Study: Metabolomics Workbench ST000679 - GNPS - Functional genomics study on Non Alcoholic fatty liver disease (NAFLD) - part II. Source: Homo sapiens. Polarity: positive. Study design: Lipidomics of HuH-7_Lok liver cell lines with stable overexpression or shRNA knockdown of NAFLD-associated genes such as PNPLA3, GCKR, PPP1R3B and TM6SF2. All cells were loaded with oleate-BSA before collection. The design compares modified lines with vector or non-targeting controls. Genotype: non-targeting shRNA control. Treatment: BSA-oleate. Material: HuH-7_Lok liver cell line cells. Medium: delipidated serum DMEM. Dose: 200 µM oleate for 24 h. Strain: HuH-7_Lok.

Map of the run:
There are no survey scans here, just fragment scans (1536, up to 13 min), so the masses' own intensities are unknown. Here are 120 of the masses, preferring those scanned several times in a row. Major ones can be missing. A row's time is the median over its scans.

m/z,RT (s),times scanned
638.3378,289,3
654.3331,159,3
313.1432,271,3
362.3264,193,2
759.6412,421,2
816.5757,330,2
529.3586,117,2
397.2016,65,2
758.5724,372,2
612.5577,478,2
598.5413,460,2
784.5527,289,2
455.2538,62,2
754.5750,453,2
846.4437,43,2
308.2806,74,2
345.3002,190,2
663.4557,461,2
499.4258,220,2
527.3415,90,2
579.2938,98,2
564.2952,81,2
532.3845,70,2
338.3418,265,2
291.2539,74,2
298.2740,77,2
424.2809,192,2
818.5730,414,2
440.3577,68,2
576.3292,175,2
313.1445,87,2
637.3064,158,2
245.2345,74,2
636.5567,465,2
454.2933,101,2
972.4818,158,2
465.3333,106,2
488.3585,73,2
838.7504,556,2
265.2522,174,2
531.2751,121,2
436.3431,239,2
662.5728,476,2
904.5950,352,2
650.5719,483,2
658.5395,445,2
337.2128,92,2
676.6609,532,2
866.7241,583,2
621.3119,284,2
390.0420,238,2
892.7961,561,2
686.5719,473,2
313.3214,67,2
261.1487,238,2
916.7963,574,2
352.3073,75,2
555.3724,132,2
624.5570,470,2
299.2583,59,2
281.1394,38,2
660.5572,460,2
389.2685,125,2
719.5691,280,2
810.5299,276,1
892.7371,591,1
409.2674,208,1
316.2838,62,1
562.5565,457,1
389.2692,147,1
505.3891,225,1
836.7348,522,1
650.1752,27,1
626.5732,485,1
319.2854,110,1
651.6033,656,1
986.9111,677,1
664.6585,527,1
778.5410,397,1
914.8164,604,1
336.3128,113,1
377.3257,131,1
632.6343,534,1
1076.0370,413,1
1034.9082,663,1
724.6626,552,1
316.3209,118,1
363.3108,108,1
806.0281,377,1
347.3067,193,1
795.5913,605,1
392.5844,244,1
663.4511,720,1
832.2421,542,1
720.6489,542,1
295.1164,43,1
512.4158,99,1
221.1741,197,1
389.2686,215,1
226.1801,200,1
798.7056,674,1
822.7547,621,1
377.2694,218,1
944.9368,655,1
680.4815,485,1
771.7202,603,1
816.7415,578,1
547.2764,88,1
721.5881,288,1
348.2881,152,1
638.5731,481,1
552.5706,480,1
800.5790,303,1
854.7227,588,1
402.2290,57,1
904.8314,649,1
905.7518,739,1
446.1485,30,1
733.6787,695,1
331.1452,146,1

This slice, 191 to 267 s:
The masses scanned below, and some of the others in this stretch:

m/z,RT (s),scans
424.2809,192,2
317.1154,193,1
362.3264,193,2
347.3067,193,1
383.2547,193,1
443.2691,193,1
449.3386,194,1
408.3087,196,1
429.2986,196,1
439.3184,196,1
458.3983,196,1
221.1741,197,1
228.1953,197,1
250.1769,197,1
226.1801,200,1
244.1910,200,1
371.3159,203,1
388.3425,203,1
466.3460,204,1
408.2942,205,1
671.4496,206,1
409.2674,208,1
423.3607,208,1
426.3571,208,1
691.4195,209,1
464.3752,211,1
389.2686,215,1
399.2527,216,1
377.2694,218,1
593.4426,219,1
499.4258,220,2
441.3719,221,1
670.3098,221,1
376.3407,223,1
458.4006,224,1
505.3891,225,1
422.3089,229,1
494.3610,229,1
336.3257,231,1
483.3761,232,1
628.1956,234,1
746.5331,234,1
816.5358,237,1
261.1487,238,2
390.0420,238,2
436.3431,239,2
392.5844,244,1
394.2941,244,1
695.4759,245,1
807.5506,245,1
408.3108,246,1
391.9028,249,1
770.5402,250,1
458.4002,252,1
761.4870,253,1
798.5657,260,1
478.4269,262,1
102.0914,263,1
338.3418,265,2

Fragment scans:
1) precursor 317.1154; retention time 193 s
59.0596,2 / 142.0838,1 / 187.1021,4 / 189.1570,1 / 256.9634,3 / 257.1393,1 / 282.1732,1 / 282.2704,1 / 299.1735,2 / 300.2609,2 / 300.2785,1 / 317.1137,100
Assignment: Ion formula probably C16H22KO4+. This ion alone may not settle the call.

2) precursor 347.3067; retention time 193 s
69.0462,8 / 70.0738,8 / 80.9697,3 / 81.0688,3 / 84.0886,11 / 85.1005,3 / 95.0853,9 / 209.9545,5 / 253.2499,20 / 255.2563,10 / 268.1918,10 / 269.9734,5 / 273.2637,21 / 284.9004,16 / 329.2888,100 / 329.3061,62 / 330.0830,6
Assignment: Ion formula probably C20H41O4+. What was isolated is the M+2 isotope of that ion.

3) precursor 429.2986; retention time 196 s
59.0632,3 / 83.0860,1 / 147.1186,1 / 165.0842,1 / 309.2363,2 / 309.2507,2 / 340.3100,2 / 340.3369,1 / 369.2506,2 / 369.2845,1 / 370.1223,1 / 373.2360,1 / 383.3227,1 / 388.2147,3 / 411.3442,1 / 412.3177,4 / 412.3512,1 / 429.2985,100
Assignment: Precursor loses C4H8 to 373.2360. Small ions: 83.0860 C6H11+.

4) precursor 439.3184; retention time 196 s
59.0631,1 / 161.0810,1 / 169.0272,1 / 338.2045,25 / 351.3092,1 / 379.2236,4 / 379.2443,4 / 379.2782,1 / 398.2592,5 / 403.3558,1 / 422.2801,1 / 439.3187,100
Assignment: Composition C27H44NaO3+; not identified further. This ion alone may not settle the call.

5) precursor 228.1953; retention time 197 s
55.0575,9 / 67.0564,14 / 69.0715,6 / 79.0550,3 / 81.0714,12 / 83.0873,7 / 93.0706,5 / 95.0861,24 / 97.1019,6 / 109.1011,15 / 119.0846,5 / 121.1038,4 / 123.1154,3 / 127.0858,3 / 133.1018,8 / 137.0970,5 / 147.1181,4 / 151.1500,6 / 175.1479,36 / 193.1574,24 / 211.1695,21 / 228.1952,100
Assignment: Assigned ions: 175.1479 C13H19+, 95.0861 C7H11+. Composition C13H26NO2+; not identified further. Confidence 1.00.

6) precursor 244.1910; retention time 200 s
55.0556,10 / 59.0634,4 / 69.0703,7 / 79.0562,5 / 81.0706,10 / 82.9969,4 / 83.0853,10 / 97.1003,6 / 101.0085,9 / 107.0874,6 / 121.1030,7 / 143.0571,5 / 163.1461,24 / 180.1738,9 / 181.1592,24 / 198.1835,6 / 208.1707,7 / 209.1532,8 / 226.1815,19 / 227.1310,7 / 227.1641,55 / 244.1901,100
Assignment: Fragment formulas: 227.1641 C13H23O3+, 181.1592 C12H21O+. Composition C13H26NO3+; not identified further. Confidence 1.00.
Candidates for C13H25NO3 [M+H]+, with the chance of each: 0.11 13-amino-13-oxotridecanoic acid, NC(=O)CCCCCCCCCCCC(=O)O (in silico); 0.89 something else

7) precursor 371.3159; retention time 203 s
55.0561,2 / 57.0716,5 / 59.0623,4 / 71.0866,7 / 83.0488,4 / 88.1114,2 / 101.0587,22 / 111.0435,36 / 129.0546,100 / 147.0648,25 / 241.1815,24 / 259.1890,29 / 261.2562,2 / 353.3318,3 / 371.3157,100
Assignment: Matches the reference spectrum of Di(2-ethylhexyl) adipate. Formula C22H42O4, ion [M+H]+, structure O=C(CCCCC(=O)OCC(CC)CCCC)OCC(CC)CCCC.

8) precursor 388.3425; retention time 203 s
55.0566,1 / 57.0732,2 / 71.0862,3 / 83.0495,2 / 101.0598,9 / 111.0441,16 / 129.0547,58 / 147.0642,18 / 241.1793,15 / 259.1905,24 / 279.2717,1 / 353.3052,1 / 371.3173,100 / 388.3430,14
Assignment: Elutes with scan 7, and the two masses fit one molecule, C22H42O4, as [M+H]+ there and [M+NH4]+ here. So this ion is probably C22H46NO4+.

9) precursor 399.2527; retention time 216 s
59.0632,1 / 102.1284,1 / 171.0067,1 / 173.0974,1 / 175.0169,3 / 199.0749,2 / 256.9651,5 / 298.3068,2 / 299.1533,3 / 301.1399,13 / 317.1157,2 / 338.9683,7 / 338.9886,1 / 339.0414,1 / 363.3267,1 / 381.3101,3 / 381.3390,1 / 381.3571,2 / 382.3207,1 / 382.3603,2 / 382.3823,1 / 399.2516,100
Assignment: Peaks explained: 301.1399 C16H22NaO4+, 199.0749 C13H11O2+, 173.0974 C12H13O+. Ion C23H36NaO4+, likely [M+Na]+ of C23H36O4; structure open.

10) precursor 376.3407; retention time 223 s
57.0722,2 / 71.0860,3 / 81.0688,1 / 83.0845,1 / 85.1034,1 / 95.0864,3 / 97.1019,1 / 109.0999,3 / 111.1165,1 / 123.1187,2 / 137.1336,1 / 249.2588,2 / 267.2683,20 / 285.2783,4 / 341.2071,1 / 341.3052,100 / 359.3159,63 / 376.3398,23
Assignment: Fragments: 359.3159 C21H43O4+, 341.3052 C21H41O3+, 285.2783 C18H37O2+, 267.2683 C18H35O+. Ion C21H46NO4+, likely [M+NH4]+ of C21H42O4; structure open. Confidence 1.00.

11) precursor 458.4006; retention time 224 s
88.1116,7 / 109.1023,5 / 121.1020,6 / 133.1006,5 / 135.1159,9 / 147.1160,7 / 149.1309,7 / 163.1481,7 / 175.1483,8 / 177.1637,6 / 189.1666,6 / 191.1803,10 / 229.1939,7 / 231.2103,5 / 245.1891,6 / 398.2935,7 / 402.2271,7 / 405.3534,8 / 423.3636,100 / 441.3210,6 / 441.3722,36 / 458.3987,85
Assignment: Fragments: 441.3722 C30H49O2+, 423.3636 C30H47O+, 191.1803 C14H23+, 135.1159 C10H15+. Composition C30H52NO2+; not identified further. Confidence 0.99.

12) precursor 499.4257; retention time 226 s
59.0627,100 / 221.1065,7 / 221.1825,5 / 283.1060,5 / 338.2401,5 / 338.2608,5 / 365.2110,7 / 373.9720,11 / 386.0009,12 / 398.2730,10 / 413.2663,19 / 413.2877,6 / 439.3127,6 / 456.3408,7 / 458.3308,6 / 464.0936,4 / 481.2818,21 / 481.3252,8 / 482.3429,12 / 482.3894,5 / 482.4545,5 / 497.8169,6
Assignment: Composition C32H55N2O2+; not identified further. This ion alone may not settle the call.

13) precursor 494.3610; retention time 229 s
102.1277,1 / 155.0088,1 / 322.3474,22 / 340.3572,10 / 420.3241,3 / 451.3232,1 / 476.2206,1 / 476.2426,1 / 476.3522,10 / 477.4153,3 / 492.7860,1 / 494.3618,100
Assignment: Assigned ions: 476.3522 C25H51NO5P+, 322.3474 C22H44N+. Lipid LPE O-20:1 (C25H52NO6P, [M+H]+); chains and positions are not fixed. Confidence 0.90.

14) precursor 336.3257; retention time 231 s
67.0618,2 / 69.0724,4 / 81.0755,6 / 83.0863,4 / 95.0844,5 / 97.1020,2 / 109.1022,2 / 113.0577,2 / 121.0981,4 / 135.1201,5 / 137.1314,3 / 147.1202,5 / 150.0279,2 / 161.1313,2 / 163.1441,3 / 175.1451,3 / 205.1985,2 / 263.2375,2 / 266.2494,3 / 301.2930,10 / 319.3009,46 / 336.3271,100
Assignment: Peaks explained: 319.3009 C22H39O+, 266.2494 C17H32NO+, 83.0863 C6H11+. Composition C22H42NO+; not identified further. Confidence 0.96.

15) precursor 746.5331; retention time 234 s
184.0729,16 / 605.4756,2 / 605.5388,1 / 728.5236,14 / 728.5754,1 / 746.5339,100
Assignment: Assigned ions: 728.5236 C40H75NO8P+, 184.0729 C5H15NO4P+. Tentatively the lipid PC 32:2;O (C40H76NO9P, [M+H]+). Confidence 0.57.

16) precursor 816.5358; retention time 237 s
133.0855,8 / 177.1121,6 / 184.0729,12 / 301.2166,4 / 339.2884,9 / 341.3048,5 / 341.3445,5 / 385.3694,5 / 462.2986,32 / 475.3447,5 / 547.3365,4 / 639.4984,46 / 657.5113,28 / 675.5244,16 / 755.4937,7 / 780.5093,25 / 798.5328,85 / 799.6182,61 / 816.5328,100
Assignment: Peaks explained: 798.5328 C43H77NO10P+, 675.5244 C41H71O7+, 475.3447 C29H47O5+, 462.2986 C23H45NO6P+, 339.2884 C21H39O3+, 184.0729 C5H15NO4P+. Ion formula probably C43H79NO11P+. Confidence 0.60.

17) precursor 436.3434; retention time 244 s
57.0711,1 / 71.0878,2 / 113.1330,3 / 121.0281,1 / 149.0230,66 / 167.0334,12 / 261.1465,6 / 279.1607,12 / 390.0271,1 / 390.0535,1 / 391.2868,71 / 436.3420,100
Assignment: Fragment formulas: 391.2868 C24H39O4+, 279.1607 C16H23O4+, 167.0334 C8H7O4+, 149.0230 C8H5O3+, 113.1330 C8H17+. Ion C26H46NO4+, likely [M+NH4]+ of C26H42O4; structure open. Confidence 0.94.

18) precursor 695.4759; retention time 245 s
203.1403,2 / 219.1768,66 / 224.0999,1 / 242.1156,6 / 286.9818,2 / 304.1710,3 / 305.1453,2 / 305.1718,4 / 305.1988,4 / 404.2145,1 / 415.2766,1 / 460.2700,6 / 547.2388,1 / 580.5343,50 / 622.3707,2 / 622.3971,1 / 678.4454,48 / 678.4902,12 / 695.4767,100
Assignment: Fragments: 678.4454 C40H60N3O6+, 460.2700 C26H38NO6+, 305.1718 C13H25N2O6+, 304.1710 C21H22NO+. Ion formula probably C40H63N4O6+.

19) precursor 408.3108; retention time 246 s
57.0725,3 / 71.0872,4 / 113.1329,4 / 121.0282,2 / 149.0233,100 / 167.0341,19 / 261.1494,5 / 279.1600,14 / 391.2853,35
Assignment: Fragments: 391.2853 C24H39O4+, 279.1600 C16H23O4+, 167.0341 C8H7O4+, 149.0233 C8H5O3+, 113.1329 C8H17+. Ion C24H42NO4+, likely [M+NH4]+ of C24H38O4; structure open. Confidence 0.87. Likely class: Benzene and substituted derivatives.

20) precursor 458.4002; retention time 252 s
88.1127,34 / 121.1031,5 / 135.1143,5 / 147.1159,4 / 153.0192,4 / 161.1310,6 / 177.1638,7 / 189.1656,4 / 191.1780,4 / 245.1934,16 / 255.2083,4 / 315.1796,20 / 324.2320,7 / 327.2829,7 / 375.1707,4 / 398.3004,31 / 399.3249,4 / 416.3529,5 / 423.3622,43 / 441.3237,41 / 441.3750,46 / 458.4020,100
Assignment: Precursor loses NH3 to 441.3750, H2O + NH3 to 423.3622, C3H6 to 416.3529. Small ions: 88.1127 C5H14N+.

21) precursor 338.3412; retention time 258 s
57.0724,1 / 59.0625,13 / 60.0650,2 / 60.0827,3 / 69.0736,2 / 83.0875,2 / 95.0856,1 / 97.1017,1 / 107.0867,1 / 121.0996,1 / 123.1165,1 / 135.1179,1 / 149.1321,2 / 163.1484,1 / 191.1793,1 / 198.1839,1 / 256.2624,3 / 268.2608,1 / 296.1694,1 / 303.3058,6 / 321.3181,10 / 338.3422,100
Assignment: Composition C22H44NO+; not identified further.

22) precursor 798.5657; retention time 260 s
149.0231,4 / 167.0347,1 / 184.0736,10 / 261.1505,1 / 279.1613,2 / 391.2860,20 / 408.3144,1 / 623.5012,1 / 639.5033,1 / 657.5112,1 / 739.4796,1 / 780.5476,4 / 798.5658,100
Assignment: Peaks explained: 639.5033 C41H67O5+, 391.2860 C24H39O4+, 184.0736 C5H15NO4P+, 167.0347 C8H7O4+, 149.0231 C8H5O3+. Likely the lipid PC 36:4;O (C44H80NO9P, [M+H]+). Confidence 0.73.

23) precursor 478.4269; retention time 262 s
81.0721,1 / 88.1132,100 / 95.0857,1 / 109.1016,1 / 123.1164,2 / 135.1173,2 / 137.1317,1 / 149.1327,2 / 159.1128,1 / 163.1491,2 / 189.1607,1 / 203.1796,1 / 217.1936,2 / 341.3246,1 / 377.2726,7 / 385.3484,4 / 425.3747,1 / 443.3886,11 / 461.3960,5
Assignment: Fragment formulas: 461.3960 C30H53O3+, 443.3886 C30H51O2+, 88.1132 C5H14N+. Ion formula probably C30H56NO3+. Confidence 0.75.
Candidates for C30H52O3 [M+NH4]+, with the chance of each: 0.08 Inoterpene A, CC(CCC(O)C(C)(C)O)C1CCC2(C)C3=C(CCC12C)C1(C)CCC(O)C(C)(C)C1CC3; 0.05 Protopanaxadiol, CC(C)=CCCC(C)(O)C1CCC2(C)C1C(O)CC1C3(C)CCC(O)C(C)(C)C3CCC12C; 0.03 CC(CCC(O)C(C)(C)O)C1CCC2(C)C3=CCC4C(C)(C)C(O)CCC4(C)C3CCC12C; 0.84 something else

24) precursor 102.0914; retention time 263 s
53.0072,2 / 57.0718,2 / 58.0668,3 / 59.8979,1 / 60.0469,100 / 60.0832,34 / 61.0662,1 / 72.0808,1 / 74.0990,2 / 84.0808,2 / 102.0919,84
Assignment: Ion formula probably C5H12NO+.

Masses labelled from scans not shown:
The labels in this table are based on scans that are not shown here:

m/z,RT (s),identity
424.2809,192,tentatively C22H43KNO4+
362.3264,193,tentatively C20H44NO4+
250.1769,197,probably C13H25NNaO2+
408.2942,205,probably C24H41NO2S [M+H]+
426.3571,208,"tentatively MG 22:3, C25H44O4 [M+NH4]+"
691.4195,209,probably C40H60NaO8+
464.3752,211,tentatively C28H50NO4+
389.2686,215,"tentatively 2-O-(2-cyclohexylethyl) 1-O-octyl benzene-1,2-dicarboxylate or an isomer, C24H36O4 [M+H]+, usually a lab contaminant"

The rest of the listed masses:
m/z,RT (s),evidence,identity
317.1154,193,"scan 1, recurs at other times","tentatively C16H22KO4+ (perhaps background, or a peak's tail)"
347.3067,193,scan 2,perhaps an isotope peak of C20H41O4+
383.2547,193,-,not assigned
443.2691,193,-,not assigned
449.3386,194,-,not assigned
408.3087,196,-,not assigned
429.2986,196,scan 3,not assigned
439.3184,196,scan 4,probably C27H44NaO3+
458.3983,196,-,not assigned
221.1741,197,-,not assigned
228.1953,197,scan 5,C13H26NO2+
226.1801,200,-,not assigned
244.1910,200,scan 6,C13H26NO3+
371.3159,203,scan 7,"putatively Di(2-ethylhexyl) adipate, C22H42O4 [M+H]+, usually a lab contaminant"
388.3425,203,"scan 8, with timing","probably [M+NH4]+ of the molecule that gives 371.3159 (putatively Di(2-ethylhexyl) adipate), usually a lab contaminant"
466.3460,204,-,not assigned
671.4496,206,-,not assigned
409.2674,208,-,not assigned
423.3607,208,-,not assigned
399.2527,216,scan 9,probably C23H36O4 [M+Na]+
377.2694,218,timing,probably [M+H]+ of the molecule that gives 399.2527 (C23H36O4)
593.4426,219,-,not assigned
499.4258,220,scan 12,probably C32H55N2O2+
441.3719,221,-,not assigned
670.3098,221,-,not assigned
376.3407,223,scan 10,probably C21H42O4 [M+NH4]+
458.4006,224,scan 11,C30H52NO2+
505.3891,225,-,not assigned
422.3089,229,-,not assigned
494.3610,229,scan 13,"LPE O-20:1, C25H52NO6P [M+H]+"
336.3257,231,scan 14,C22H42NO+
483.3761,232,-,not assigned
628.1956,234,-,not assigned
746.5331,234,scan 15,"tentatively PC 32:2;O, C40H76NO9P [M+H]+"
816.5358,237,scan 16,tentatively C43H79NO11P+
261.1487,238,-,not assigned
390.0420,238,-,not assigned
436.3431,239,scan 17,probably C26H42O4 [M+NH4]+
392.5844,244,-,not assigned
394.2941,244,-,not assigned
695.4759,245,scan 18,tentatively C40H63N4O6+
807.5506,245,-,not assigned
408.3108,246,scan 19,probably C24H38O4 [M+NH4]+
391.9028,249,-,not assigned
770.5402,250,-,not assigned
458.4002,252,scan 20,not assigned
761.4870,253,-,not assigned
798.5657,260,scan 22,"likely PC 36:4;O, C44H80NO9P [M+H]+"
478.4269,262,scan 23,tentatively C30H56NO3+
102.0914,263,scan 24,tentatively C5H12NO+
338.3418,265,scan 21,probably C22H44NO+

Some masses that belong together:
- At 203 s, 2 masses probably come from one molecule, putatively Di(2-ethylhexyl) adipate (C22H42O4), usually a lab contaminant: 371.3159 [M+H]+ and 388.3425 [M+NH4]+.
- At 216 s, 2 masses probably come from one molecule, C23H36O4: 399.2527 [M+Na]+ and 377.2694 [M+H]+.